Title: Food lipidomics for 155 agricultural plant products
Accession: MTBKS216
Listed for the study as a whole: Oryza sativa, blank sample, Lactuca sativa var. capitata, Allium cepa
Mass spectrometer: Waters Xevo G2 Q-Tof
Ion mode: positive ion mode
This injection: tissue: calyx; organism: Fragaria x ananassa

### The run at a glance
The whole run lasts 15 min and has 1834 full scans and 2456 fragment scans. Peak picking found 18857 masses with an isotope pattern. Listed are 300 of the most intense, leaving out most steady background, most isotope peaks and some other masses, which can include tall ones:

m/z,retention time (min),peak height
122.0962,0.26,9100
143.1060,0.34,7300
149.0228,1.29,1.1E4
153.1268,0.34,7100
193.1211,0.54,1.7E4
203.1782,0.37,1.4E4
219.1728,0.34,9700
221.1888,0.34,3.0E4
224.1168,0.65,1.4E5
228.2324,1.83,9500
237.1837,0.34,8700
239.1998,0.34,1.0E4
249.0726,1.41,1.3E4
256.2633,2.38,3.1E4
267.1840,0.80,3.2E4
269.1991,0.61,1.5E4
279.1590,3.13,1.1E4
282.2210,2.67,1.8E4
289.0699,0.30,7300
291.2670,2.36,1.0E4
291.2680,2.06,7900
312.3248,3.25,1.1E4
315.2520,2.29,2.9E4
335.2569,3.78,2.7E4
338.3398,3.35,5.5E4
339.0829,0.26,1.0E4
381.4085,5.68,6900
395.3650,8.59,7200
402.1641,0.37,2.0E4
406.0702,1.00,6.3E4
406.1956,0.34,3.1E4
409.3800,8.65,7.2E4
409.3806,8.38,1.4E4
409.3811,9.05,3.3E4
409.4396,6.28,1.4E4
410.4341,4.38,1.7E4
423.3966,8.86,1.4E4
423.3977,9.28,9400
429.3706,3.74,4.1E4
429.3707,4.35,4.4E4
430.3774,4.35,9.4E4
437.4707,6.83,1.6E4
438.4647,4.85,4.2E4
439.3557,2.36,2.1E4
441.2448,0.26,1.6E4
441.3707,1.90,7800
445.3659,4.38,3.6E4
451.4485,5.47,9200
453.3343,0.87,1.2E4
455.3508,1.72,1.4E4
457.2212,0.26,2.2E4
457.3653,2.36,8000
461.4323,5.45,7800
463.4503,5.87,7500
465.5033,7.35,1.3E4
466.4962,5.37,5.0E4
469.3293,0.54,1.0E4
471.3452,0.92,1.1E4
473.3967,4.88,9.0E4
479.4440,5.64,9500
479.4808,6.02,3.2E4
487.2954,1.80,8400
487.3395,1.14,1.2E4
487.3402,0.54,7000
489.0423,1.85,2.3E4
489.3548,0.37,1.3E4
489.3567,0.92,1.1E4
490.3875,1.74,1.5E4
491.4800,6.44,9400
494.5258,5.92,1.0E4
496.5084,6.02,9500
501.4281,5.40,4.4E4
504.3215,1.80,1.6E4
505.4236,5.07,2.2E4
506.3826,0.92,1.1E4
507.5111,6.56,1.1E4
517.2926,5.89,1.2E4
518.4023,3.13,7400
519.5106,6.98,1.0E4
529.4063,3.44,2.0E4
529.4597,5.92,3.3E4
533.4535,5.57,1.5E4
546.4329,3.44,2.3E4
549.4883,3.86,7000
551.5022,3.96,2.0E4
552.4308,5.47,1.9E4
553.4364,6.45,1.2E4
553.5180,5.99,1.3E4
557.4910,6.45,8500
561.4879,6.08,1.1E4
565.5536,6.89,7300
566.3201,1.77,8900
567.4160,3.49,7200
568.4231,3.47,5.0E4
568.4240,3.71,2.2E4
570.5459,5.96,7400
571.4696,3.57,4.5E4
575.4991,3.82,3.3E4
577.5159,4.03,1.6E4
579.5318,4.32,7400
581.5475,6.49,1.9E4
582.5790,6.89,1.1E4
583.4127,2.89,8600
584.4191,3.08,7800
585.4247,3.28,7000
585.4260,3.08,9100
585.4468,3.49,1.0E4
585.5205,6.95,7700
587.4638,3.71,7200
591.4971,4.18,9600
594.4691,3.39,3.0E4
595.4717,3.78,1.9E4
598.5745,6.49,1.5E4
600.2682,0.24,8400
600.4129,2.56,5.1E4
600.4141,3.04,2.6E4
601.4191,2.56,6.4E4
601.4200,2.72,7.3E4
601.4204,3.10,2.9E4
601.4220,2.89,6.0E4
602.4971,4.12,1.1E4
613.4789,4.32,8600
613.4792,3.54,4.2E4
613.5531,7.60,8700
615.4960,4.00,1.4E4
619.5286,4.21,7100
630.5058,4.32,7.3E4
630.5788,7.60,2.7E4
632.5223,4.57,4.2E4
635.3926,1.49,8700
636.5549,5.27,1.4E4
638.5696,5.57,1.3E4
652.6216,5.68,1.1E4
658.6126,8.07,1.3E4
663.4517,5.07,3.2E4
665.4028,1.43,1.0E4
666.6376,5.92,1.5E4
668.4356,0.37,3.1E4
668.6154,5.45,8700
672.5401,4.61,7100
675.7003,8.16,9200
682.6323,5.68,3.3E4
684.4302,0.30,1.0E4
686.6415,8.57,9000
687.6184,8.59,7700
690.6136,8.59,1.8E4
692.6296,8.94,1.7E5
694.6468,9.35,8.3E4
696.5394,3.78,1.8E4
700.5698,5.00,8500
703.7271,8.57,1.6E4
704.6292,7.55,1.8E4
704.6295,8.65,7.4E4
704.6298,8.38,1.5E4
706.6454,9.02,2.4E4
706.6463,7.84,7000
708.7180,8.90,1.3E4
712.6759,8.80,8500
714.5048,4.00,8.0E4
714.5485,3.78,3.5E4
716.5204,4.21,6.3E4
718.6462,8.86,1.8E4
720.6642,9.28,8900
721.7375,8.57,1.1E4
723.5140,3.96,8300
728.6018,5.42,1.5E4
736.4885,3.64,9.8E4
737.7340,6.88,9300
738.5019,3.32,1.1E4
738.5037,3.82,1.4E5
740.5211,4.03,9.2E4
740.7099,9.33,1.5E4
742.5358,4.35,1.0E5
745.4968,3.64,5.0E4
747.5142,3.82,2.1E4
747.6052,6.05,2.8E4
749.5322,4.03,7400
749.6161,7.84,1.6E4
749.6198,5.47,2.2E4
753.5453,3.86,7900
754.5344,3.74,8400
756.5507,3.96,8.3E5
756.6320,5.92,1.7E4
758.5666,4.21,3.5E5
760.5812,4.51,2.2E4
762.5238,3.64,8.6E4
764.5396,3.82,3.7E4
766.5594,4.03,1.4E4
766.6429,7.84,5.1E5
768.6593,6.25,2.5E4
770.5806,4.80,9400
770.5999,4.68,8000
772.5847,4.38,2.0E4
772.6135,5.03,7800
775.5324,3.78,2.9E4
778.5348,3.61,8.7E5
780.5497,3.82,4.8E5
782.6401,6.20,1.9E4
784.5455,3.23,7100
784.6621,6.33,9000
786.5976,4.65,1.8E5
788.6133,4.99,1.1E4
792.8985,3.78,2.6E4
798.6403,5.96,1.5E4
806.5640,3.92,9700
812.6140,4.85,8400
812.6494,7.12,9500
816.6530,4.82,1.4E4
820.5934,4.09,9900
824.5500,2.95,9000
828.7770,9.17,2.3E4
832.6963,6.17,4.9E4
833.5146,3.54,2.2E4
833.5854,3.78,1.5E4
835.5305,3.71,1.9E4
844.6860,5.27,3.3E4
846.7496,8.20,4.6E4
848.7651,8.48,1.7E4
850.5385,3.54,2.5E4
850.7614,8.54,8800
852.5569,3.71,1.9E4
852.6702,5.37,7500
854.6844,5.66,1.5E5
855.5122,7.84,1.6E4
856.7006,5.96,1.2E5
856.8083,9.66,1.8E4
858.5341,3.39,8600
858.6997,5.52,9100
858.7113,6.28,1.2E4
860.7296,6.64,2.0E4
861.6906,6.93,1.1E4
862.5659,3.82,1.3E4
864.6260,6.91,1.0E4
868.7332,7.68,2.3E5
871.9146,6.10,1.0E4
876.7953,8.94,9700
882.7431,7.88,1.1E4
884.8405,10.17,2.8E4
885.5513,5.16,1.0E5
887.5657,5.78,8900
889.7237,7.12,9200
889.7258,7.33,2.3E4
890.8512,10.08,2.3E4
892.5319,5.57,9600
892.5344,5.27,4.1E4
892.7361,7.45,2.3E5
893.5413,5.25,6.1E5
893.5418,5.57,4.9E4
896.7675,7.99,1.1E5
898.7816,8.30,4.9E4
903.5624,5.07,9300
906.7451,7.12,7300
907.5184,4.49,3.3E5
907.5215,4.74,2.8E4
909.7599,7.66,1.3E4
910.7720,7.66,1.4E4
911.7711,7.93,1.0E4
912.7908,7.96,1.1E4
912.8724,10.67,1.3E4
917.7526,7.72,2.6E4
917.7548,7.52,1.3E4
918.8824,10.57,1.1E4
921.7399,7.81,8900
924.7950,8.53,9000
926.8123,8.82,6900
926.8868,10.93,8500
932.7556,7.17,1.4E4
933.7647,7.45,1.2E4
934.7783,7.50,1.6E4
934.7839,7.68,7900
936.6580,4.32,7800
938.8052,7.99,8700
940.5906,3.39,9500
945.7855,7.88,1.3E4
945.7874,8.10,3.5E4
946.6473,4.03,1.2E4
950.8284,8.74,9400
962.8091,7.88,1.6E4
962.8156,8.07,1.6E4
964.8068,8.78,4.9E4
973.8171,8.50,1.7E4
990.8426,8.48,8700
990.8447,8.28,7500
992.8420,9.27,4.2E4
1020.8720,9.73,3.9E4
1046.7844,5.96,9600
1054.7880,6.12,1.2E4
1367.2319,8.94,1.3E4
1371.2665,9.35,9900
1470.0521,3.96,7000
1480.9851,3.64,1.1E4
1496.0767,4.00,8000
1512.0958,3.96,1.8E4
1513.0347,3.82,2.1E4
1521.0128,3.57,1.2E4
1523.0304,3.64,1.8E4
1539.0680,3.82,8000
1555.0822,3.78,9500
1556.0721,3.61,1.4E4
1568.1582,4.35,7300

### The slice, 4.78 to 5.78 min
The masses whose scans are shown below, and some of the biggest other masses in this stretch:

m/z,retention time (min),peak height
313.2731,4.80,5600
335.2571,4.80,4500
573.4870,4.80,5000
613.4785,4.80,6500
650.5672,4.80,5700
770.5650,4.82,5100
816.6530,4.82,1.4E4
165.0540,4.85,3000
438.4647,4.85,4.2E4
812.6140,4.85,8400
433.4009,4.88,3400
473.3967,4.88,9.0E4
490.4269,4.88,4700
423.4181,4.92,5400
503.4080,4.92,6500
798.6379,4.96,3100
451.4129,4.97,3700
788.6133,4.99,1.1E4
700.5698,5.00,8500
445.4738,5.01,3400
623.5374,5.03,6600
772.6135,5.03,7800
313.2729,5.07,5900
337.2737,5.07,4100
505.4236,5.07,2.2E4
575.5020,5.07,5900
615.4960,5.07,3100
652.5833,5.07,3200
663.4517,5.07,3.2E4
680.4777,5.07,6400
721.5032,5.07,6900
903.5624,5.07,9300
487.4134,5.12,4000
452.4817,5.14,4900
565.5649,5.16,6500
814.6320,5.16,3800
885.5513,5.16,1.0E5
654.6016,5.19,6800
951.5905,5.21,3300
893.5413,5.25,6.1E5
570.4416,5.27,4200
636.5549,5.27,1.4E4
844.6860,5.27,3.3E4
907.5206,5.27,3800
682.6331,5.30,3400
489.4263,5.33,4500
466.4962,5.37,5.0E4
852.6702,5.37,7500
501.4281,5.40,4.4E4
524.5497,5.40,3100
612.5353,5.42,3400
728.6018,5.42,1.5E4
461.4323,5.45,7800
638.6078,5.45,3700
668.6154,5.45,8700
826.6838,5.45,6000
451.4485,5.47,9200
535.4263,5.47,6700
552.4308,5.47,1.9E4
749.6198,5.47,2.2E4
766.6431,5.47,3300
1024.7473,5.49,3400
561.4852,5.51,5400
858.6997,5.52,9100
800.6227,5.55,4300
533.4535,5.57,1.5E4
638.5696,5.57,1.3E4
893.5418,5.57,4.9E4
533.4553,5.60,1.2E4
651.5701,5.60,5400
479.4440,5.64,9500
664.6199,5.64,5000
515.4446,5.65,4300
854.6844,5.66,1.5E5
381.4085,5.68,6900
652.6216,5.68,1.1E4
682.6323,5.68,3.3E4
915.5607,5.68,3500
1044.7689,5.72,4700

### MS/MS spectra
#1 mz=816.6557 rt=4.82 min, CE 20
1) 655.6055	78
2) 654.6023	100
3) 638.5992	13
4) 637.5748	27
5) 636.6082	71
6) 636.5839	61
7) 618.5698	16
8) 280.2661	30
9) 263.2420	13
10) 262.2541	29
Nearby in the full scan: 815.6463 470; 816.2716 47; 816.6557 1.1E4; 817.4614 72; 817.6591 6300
Best ion formula, uncertain: C46H90NO10+. This scan alone may not settle the call.
Peak formulas, by exact mass:
  262.2541 C18H32N+
  280.2661 C18H34NO+
  618.5698 C36H76NO6+ (C10H14O4 lost)
  636.6082 C44H78NO+
  637.5748 C40H77O5+ (C6H13NO5 lost)
  654.6023 C40H80NO5+ (C6H10O5 lost)
  655.6055 C44H79O3+

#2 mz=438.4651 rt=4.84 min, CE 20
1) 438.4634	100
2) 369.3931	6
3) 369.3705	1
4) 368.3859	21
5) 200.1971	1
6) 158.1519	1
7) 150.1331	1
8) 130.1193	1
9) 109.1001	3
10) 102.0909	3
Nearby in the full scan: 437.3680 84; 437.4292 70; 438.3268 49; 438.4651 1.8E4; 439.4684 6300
[M+H]+ of C29H59NO; probably N-pentyltetracosanamide, CCCCCCCCCCCCCCCCCCCCCCCC(=O)NCCCCC or a near isomer. This scan alone may not settle the call.
Chance of each structure for C29H59NO [M+H]+:
  N-pentyltetracosanamide, CCCCCCCCCCCCCCCCCCCCCCCC(=O)NCCCCC 37%
  other 63%
Peak formulas, by exact mass:
  102.0909 C5H12NO+
  109.1001 C8H13+
  368.3859 C24H50NO+ (C5H10 lost)
  438.4634 precursor

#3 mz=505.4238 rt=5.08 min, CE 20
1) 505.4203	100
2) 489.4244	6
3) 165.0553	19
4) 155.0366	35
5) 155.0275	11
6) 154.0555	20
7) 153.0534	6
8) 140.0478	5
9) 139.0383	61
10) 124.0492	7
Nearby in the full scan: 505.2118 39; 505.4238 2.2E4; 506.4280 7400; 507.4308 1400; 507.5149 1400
Best ion formula, uncertain: C32H57O4+. This scan alone may not settle the call.
Peak formulas, by exact mass:
  139.0383 C7H7O3+
  153.0534 C8H9O3+
  165.0553 C9H9O3+
  505.4203 precursor

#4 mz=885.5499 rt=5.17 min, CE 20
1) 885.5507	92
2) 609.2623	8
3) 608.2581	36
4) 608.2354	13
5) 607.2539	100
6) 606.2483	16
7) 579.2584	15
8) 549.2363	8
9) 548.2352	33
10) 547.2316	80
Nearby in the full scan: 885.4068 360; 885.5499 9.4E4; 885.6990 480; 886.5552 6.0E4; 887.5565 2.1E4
Likely formula C55H72N4O6 ([M+H]+, ion C55H73N4O6+). Class: Tetrapyrroles and derivatives.
Peak formulas, by exact mass:
  547.2316 C33H31N4O4+
  579.2584 C34H35N4O5+
  607.2539 C35H35N4O6+
  885.5507 precursor

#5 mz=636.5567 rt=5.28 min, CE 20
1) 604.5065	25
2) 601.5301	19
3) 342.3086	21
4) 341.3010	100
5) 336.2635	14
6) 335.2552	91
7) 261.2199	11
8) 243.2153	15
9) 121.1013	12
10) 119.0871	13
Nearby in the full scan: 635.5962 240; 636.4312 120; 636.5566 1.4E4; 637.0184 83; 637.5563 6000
Best ion formula, uncertain: C39H74NO5+. Much of the strong signal is not assigned to this ion.

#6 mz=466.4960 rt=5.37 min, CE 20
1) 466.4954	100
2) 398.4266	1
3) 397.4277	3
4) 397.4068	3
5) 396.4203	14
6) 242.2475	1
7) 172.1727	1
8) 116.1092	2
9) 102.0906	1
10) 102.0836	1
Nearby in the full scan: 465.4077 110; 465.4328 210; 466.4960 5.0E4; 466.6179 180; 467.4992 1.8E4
Tentatively N-pentylhexacosanamide, CCCCCCCCCCCCCCCCCCCCCCCCCC(=O)NCCCCC or a related isomer (C31H63NO, [M+H]+). This scan alone may not settle the call.
Peak formulas, by exact mass:
  102.0906 C5H12NO+
  242.2475 C15H32NO+
  396.4203 C26H54NO+ (C5H10 lost)
  466.4954 precursor

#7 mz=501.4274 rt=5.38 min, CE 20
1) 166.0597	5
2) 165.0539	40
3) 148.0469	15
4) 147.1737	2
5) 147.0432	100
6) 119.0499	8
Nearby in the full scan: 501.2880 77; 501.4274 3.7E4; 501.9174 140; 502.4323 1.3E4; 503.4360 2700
[M+H]+ of C33H56O3; probably tetracosyl 3-(4-hydroxyphenyl)prop-2-enoate, CCCCCCCCCCCCCCCCCCCCCCCCOC(=O)C=Cc1ccc(O)cc1 or a near isomer. Class: Cinnamic acids and derivatives.
Peak formulas, by exact mass:
  119.0499 C8H7O+
  147.0432 C9H7O2+
  165.0539 C9H9O3+

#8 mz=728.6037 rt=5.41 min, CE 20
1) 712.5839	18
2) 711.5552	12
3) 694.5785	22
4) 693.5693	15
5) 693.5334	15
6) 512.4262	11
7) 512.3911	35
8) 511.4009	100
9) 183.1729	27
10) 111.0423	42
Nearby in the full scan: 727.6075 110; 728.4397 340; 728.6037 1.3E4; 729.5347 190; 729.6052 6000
Best ion formula, uncertain: C42H82NO8+. This scan alone may not settle the call.
Peak formulas, by exact mass:
  111.0423 C6H7O2+
  183.1729 C12H23O+
  511.4009 C30H55O6+
  512.3911 C29H54NO6+
  512.4262 C30H58NO5+
  693.5693 C42H77O7+ (H2O + NH3 lost)

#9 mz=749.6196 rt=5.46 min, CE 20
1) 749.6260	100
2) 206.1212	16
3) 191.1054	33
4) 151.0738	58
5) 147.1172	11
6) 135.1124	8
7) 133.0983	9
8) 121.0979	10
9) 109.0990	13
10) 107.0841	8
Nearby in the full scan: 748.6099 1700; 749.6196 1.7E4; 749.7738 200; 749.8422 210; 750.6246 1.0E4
Best ion formula, uncertain: C53H81O2+. This scan alone may not settle the call.
Chance of each structure for C53H80O2 [M+H]+:
  Plastoquinone, CC(C)=CCCC(C)=CCCC(C)=CCCC(C)=CCCC(C)=CCCC(C)=CCCC(C)=CCCC(C)=CCCC(C)=CCC1=CC(=O)C(C)=C(C)C1=O 31%
  CC(C)=CCCC(C)=CCCC(C)=CCCC(C)=CCCC(C)=CCCC=C(C)CCC(C)=CCCC(C)=CCCC(C)=CCC1=CC(=O)C(C)=C(C)C1=O 7%
  other 62%
Peak formulas, by exact mass:
  107.0841 C8H11+
  147.1172 C11H15+
  151.0738 C9H11O2+
  191.1054 C12H15O2+
  749.6260 precursor

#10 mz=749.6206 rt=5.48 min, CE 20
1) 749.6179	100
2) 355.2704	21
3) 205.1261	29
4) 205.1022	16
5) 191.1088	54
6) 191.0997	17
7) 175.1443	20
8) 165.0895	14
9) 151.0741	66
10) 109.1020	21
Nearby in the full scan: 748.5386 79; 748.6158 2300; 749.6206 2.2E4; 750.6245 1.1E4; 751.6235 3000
Best ion formula, uncertain: C53H81O2+. This scan alone may not settle the call.
Chance of each structure for C53H80O2 [M+H]+:
  Plastoquinone, CC(C)=CCCC(C)=CCCC(C)=CCCC(C)=CCCC(C)=CCCC(C)=CCCC(C)=CCCC(C)=CCCC(C)=CCC1=CC(=O)C(C)=C(C)C1=O 31%
  CC(C)=CCCC(C)=CCCC(C)=CCCC(C)=CCCC(C)=CCCC=C(C)CCC(C)=CCCC(C)=CCCC(C)=CCC1=CC(=O)C(C)=C(C)C1=O 7%
  other 62%
Peak formulas, by exact mass:
  109.1020 C8H13+
  151.0741 C9H11O2+
  165.0895 C10H13O2+
  191.1088 C12H15O2+
  205.1022 C16H13+
  749.6179 precursor

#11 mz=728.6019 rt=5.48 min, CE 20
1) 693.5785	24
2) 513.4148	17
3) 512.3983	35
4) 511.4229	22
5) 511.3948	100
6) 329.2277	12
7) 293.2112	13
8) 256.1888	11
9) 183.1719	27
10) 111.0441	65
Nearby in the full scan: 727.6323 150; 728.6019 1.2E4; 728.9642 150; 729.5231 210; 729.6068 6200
Best ion formula, uncertain: C42H82NO8+.
Peak formulas, by exact mass:
  111.0441 C6H7O2+
  256.1888 C14H26NO3+
  293.2112 C18H29O3+
  329.2277 C25H29+
  511.3948 C30H55O6+
  513.4148 C30H57O6+

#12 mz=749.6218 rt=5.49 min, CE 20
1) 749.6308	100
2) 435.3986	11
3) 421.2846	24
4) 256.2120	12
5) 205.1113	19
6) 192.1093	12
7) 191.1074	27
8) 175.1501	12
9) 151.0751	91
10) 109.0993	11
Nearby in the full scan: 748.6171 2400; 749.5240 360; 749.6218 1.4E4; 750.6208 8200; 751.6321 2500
Best ion formula, uncertain: C53H81O2+. This scan alone may not settle the call.
Chance of each structure for C53H80O2 [M+H]+:
  Plastoquinone, CC(C)=CCCC(C)=CCCC(C)=CCCC(C)=CCCC(C)=CCCC(C)=CCCC(C)=CCCC(C)=CCCC(C)=CCC1=CC(=O)C(C)=C(C)C1=O 31%
  CC(C)=CCCC(C)=CCCC(C)=CCCC(C)=CCCC(C)=CCCC=C(C)CCC(C)=CCCC(C)=CCCC(C)=CCC1=CC(=O)C(C)=C(C)C1=O 7%
  other 62%
Peak formulas, by exact mass:
  151.0751 C9H11O2+
  175.1501 C13H19+
  191.1074 C12H15O2+
  421.2846 C32H37+
  435.3986 C32H51+
  749.6308 precursor

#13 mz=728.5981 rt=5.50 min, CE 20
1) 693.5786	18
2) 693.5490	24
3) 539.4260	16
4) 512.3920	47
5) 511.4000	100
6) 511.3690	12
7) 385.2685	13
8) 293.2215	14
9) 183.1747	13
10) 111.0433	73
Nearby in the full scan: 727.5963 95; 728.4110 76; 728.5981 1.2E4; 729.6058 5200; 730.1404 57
Best ion formula, uncertain: C42H82NO8+.
Peak formulas, by exact mass:
  111.0433 C6H7O2+
  183.1747 C12H23O+
  511.4000 C30H55O6+
  512.3920 C29H54NO6+
  539.4260 C32H59O6+ (C10H23NO2 lost)

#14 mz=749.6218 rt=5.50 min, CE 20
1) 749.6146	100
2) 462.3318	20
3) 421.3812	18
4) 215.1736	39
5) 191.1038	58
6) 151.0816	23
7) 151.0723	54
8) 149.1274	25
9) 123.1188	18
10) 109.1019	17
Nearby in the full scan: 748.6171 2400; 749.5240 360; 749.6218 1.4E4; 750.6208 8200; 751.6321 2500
Best ion formula, uncertain: C53H81O2+. This scan alone may not settle the call. Much of the strong signal is not assigned to this ion.

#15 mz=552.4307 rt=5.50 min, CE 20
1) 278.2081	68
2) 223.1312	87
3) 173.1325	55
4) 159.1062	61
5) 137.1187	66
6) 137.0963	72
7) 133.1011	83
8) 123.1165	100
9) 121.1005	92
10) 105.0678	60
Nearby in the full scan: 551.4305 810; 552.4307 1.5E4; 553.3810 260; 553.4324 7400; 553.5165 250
No formula scored well. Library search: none.

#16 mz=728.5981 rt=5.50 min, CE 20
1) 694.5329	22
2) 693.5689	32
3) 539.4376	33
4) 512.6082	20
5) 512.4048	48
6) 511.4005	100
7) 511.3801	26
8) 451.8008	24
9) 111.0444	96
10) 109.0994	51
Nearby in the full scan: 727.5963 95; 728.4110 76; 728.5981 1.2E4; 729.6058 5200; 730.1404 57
Best ion formula, uncertain: C42H82NO8+.
Chance of each structure for C42H78O8 [M+NH4]+:
  CCCCCCCCCCCC(=O)OCC1OCC(O)C(OC(=O)CCCCCCCCCCC)C1OC(=O)CCCCCCCCCCC 12%
  CCCCCCCCCCCC(=O)OC1COC(OC)C(OC(=O)CCCCCCCCCCC)C1OC(=O)CCCCCCCCCCC 8%
  CCCCCCCCCCCC(=O)OC(CO)C1OCC(OC(=O)CCCCCCCCCCC)C1OC(=O)CCCCCCCCCCC 6%
  CCCCCCCCCCCC(=O)OCC(OC(=O)CCCCCCCCCCC)C1OCC(O)C1OC(=O)CCCCCCCCCCC 4%
  other 70%
Peak formulas, by exact mass:
  109.0994 C8H13+
  111.0444 C6H7O2+
  511.4005 C30H55O6+
  693.5689 C42H77O7+ (H2O + NH3 lost)

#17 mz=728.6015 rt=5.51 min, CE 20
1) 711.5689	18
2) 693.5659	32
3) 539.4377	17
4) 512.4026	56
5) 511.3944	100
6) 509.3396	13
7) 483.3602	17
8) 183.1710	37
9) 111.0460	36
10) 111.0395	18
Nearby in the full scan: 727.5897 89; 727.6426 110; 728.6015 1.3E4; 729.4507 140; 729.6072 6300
Best ion formula, uncertain: C42H82NO8+.
Chance of each structure for C42H78O8 [M+NH4]+:
  CCCCCCCCCCCC(=O)OC(CO)C1OCC(OC(=O)CCCCCCCCCCC)C1OC(=O)CCCCCCCCCCC 14%
  CCCCCCCCCCCC(=O)OCC1OCC(O)C(OC(=O)CCCCCCCCCCC)C1OC(=O)CCCCCCCCCCC 9%
  CCCCCCCCCCCC(=O)OC1COC(OC)C(OC(=O)CCCCCCCCCCC)C1OC(=O)CCCCCCCCCCC 4%
  other 73%
Peak formulas, by exact mass:
  511.3944 C30H55O6+
  693.5659 C42H77O7+ (H2O + NH3 lost)

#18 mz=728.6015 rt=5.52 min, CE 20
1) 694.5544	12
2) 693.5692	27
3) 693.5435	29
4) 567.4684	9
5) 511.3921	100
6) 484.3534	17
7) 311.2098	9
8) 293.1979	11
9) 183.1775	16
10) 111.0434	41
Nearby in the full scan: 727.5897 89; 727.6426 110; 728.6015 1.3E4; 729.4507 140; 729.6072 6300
Best ion formula, uncertain: C42H82NO8+.
Peak formulas, by exact mass:
  111.0434 C6H7O2+
  293.1979 C14H29O6+
  567.4684 C34H63O6+ (C8H19NO2 lost)
  693.5692 C42H77O7+ (H2O + NH3 lost)
  694.5544 C41H76NO7+

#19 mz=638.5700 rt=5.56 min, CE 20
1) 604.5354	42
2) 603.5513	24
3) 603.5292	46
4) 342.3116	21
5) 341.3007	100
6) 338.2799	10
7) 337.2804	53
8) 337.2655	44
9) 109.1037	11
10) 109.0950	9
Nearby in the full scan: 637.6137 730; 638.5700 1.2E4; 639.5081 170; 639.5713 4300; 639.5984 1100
Ion formula C39H76NO5+; adduct and structure open. This scan alone may not settle the call. Much of the strong signal is not assigned to this ion.

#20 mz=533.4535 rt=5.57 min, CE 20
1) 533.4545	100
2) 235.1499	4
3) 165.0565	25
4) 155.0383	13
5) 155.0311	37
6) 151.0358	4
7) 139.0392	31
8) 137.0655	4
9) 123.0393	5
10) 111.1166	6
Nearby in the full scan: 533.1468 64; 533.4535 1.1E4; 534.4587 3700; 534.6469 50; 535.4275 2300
Best ion formula, uncertain: C34H61O4+. This scan alone may not settle the call.

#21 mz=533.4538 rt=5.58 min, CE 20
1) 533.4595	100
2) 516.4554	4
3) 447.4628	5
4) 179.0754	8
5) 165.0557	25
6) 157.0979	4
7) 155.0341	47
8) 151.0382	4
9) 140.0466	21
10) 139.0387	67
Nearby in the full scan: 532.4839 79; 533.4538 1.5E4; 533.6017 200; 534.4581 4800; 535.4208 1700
Best ion formula, uncertain: C34H61O4+.
Peak formulas, by exact mass:
  139.0387 C7H7O3+
  151.0382 C8H7O3+
  155.0341 C7H7O4+
  165.0557 C9H9O3+
  533.4595 precursor

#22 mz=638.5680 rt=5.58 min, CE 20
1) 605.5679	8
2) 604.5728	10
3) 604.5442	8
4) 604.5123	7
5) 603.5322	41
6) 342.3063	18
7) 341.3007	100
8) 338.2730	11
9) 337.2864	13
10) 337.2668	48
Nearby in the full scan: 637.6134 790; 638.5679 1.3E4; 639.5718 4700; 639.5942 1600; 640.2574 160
Ion formula C39H76NO5+; adduct and structure open. Much of the strong signal is not assigned to this ion.

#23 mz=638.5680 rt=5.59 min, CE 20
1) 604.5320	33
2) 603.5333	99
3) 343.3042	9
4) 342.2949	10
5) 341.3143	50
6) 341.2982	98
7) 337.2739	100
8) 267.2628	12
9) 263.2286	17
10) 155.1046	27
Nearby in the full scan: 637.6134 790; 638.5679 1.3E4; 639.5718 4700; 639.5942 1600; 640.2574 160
Ion formula C39H76NO5+; adduct and structure open. Class: Glycerolipids. This scan alone may not settle the call.
Peak formulas, by exact mass:
  337.2739 C21H37O3+
  603.5333 C39H71O4+ (H2O + NH3 lost)
  604.5320 C38H70NO4+

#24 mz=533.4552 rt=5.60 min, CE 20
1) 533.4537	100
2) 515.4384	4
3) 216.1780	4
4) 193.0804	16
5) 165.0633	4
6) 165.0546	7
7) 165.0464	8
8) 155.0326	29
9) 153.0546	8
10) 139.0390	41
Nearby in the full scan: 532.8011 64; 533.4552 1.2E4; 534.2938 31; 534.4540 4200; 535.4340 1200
Best ion formula, uncertain: C34H61O4+. This scan alone may not settle the call.
Peak formulas, by exact mass:
  139.0390 C7H7O3+
  153.0546 C8H9O3+
  155.0326 C7H7O4+
  165.0546 C9H9O3+
  533.4537 precursor

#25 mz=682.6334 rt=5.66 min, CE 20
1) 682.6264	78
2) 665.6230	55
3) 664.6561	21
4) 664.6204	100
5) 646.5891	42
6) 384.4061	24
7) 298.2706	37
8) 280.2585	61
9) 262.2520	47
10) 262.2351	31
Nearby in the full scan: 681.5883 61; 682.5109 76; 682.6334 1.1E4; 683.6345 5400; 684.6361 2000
Tentatively the lipid Cer 42:1;O4 (C42H83NO5, [M+H]+).

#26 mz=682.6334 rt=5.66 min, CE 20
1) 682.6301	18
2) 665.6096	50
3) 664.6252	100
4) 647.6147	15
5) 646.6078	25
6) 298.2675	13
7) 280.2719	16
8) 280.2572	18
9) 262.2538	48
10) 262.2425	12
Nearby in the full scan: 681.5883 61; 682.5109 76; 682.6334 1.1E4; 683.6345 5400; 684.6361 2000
Best ion formula, uncertain: C42H84NO5+. Class: Sphingolipids.
Peak formulas, by exact mass:
  262.2538 C18H32N+
  646.6078 C42H80NO3+ (2 H2O lost)
  664.6252 C42H82NO4+ (H2O lost)
  665.6096 C42H81O5+ (NH3 lost)
  682.6301 precursor

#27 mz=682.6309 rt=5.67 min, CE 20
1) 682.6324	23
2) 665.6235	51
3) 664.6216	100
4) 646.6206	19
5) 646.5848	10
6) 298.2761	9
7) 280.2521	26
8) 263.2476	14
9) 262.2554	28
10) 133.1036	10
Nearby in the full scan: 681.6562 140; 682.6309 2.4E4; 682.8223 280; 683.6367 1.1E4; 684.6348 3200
Likely formula C42H83NO5 ([M+H]+, ion C42H84NO5+). Class: Sphingolipids.
Peak formulas, by exact mass:
  262.2554 C18H32N+
  298.2761 C18H36NO2+
  646.6206 C42H80NO3+ (2 H2O lost)
  664.6216 C42H82NO4+ (H2O lost)
  682.6324 precursor

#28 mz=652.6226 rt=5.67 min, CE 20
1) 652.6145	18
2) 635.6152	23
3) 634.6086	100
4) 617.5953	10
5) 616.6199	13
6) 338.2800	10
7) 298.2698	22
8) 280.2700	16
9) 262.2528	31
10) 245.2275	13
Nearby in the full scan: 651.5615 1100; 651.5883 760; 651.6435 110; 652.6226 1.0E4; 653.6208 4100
Best ion formula, uncertain: C41H82NO4+.
Peak formulas, by exact mass:
  245.2275 C18H29+
  262.2528 C18H32N+
  634.6086 C41H80NO3+ (H2O lost)

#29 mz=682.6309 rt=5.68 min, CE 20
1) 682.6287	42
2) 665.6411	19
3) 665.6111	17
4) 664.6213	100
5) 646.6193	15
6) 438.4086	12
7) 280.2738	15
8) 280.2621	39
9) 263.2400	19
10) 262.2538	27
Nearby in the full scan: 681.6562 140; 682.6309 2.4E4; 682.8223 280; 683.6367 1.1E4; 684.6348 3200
Tentatively the lipid Cer 42:1;O4 (C42H83NO5, [M+H]+).
Peak formulas, by exact mass:
  262.2538 C18H32N+
  280.2621 C18H34NO+
  646.6193 C42H80NO3+ (2 H2O lost)
  664.6213 C42H82NO4+ (H2O lost)
  665.6111 C42H81O5+ (NH3 lost)
  682.6287 precursor

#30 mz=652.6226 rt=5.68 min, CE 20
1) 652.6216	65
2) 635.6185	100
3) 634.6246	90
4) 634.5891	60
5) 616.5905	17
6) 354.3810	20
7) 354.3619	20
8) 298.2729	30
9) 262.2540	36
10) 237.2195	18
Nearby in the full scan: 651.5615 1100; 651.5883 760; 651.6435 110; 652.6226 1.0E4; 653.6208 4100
Best ion formula, uncertain: C41H82NO4+. This scan alone may not settle the call.
Peak formulas, by exact mass:
  237.2195 C16H29O+
  262.2540 C18H32N+
  298.2729 C18H36NO2+
  652.6216 precursor

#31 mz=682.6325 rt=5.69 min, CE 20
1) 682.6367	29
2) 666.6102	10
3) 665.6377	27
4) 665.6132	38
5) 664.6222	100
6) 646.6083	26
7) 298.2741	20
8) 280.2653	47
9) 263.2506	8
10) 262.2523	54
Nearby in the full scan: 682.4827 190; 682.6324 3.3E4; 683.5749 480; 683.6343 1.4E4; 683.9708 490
Likely formula C42H83NO5 ([M+H]+, ion C42H84NO5+). Class: Sphingolipids.
Peak formulas, by exact mass:
  262.2523 C18H32N+
  280.2653 C18H34NO+
  298.2741 C18H36NO2+
  646.6083 C42H80NO3+ (2 H2O lost)
  664.6222 C42H82NO4+ (H2O lost)
  665.6132 C42H81O5+ (NH3 lost)
  666.6102 C41H80NO5+ (CH4 lost)
  682.6367 precursor

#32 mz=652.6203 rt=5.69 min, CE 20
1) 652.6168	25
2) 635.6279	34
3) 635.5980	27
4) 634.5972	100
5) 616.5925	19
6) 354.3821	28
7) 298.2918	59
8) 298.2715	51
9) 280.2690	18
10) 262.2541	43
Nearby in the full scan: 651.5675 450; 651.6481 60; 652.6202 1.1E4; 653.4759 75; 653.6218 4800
Best ion formula, uncertain: C41H82NO4+.

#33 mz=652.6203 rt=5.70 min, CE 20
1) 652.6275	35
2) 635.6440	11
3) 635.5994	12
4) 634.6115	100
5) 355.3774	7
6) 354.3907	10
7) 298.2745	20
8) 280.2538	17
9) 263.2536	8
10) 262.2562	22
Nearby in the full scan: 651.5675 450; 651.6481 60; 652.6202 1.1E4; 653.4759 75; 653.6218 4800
Likely the lipid Cer 41:1;O3 (C41H81NO4, [M+H]+).
Peak formulas, by exact mass:
  298.2745 C18H36NO2+
  634.6115 C41H80NO3+ (H2O lost)
  635.5994 C41H79O4+ (NH3 lost)
  652.6275 precursor

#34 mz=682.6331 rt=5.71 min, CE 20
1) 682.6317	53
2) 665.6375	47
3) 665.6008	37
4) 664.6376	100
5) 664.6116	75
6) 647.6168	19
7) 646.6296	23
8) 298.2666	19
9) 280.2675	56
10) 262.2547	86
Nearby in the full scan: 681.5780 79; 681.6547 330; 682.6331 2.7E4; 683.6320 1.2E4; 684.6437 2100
Ion formula C42H84NO5+; adduct and structure open. This scan alone may not settle the call. Much of the strong signal is not assigned to this ion.

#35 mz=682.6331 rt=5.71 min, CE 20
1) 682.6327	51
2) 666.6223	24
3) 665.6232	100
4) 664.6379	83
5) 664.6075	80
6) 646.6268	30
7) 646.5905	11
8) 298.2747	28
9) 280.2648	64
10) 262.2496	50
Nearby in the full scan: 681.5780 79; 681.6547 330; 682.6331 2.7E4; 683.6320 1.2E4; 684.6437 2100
Ion formula C42H84NO5+; adduct and structure open. This scan alone may not settle the call. Much of the strong signal is not assigned to this ion.

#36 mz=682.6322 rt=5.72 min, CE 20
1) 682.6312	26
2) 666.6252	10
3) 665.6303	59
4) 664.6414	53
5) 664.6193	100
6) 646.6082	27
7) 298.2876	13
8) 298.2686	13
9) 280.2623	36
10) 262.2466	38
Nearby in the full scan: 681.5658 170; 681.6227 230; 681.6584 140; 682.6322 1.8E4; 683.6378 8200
Tentatively the lipid Cer 42:1;O4 (C42H83NO5, [M+H]+).
Peak formulas, by exact mass:
  280.2623 C18H34NO+
  646.6082 C42H80NO3+ (2 H2O lost)
  664.6193 C42H82NO4+ (H2O lost)
  682.6312 precursor

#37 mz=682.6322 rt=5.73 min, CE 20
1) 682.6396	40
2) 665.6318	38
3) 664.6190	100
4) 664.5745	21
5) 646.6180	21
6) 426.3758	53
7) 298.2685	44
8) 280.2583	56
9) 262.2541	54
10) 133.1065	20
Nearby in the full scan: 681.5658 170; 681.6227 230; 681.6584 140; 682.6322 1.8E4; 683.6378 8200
Tentatively the lipid Cer 42:1;O4 (C42H83NO5, [M+H]+).
Peak formulas, by exact mass:
  262.2541 C18H32N+
  646.6180 C42H80NO3+ (2 H2O lost)
  664.6190 C42H82NO4+ (H2O lost)
  682.6396 precursor

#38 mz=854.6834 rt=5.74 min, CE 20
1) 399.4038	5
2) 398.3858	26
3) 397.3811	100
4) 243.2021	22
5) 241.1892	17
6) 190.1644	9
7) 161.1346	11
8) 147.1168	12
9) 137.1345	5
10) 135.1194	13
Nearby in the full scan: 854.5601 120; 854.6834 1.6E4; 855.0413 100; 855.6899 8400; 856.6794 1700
[M+NH4]+ of C53H88O7; probably CCC=CCC=CCC=CCCCCCCCC(=O)OCC1OC(OC2CCC3(C)C(=CCC4C3CCC3(C)C(C(C)CCC(CC)C(C)C)CCC43)C2)C(O)C(O)C1O or a near isomer. Class: Steroids and steroid derivatives.
Chance of each structure for C53H88O7 [M+NH4]+:
  CCC=CCC=CCC=CCCCCCCCC(=O)OCC1OC(OC2CCC3(C)C(=CCC4C3CCC3(C)C(C(C)CCC(CC)C(C)C)CCC43)C2)C(O)C(O)C1O 12%
  other 88%
Peak formulas, by exact mass:
  147.1168 C11H15+
  397.3811 C29H49+

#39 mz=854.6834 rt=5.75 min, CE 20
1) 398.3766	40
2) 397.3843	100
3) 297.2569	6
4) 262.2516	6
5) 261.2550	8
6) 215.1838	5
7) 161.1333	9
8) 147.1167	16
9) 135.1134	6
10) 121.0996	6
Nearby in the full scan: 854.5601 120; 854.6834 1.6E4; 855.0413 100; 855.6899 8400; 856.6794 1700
Best ion formula, uncertain: C53H92NO7+. Class: Steroids and steroid derivatives.
Peak formulas, by exact mass:
  121.0996 C9H13+
  147.1167 C11H15+
  161.1333 C12H17+
  261.2550 C19H33+
  262.2516 C18H32N+
  297.2569 C22H33+
  397.3843 C29H49+
  398.3766 C28H48N+

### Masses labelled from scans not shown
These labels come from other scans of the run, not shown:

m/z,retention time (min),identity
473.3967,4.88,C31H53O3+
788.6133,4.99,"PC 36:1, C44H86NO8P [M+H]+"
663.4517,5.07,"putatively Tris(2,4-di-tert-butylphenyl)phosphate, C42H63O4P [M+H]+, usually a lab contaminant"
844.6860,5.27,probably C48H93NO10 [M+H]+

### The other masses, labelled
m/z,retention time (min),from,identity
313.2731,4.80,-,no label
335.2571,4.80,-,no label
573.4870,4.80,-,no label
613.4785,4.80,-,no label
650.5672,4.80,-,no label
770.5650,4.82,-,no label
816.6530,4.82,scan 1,tentatively C46H90NO10+
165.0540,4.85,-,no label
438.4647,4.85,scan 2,"likely N-pentyltetracosanamide or an isomer, C29H59NO [M+H]+"
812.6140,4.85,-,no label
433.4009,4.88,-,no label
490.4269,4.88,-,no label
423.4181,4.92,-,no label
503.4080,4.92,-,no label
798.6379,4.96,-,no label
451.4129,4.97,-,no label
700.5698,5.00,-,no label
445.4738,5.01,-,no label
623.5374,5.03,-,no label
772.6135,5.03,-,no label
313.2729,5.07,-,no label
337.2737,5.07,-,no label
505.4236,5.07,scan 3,tentatively C32H57O4+
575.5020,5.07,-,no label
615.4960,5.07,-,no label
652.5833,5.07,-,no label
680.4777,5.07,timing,"probably [M+NH4]+ of the molecule that gives 663.4517 (putatively Tris(2,4-di-tert-butylphenyl)phosphate), usually a lab contaminant"
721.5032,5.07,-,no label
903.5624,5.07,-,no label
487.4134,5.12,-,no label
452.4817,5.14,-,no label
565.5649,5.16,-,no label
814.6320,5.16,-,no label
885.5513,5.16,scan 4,probably C55H72N4O6 [M+H]+
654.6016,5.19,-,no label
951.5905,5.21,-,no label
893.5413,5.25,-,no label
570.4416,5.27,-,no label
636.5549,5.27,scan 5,tentatively C39H74NO5+ (the spectrum may be mixed)
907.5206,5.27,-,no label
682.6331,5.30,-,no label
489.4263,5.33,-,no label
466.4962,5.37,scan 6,"tentatively N-pentylhexacosanamide or an isomer, C31H63NO [M+H]+"
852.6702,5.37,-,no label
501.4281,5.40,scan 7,"likely tetracosyl 3-(4-hydroxyphenyl)prop-2-enoate or an isomer, C33H56O3 [M+H]+"
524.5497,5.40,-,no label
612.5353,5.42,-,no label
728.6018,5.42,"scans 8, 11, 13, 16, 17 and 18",tentatively C42H82NO8+
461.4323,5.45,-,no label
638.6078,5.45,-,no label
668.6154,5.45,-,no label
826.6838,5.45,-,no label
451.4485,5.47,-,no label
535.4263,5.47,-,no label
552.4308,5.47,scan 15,no label
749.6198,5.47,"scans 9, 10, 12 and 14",tentatively C53H81O2+
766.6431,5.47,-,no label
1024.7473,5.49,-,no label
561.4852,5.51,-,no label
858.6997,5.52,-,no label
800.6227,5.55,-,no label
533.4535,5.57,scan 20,tentatively C34H61O4+
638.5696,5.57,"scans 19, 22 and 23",probably C39H76NO5+ (the spectrum may be mixed)
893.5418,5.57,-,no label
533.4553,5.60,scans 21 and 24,tentatively C34H61O4+
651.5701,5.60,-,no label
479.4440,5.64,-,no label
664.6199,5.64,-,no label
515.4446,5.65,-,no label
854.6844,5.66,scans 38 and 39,"likely CCC=CCC=CCC=CCCCCCCCC(=O)OCC1OC(OC2CCC3(C)C(=CCC4C3CCC3(C)C(C(C)CCC(CC)C(C)C)CCC43)C2)C(O)C(O)C1O or an isomer, C53H88O7 [M+NH4]+"
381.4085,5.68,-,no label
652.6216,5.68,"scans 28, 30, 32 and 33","likely Cer 41:1;O3, C41H81NO4 [M+H]+"
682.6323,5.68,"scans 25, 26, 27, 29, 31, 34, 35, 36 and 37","tentatively Cer 42:1;O4, C42H83NO5 [M+H]+"
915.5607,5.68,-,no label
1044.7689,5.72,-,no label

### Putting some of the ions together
- At 5.07 min, 2 masses probably come from one molecule, putatively Tris(2,4-di-tert-butylphenyl)phosphate (C42H63O4P), usually a lab contaminant: 663.4517 [M+H]+ and 680.4777 [M+NH4]+.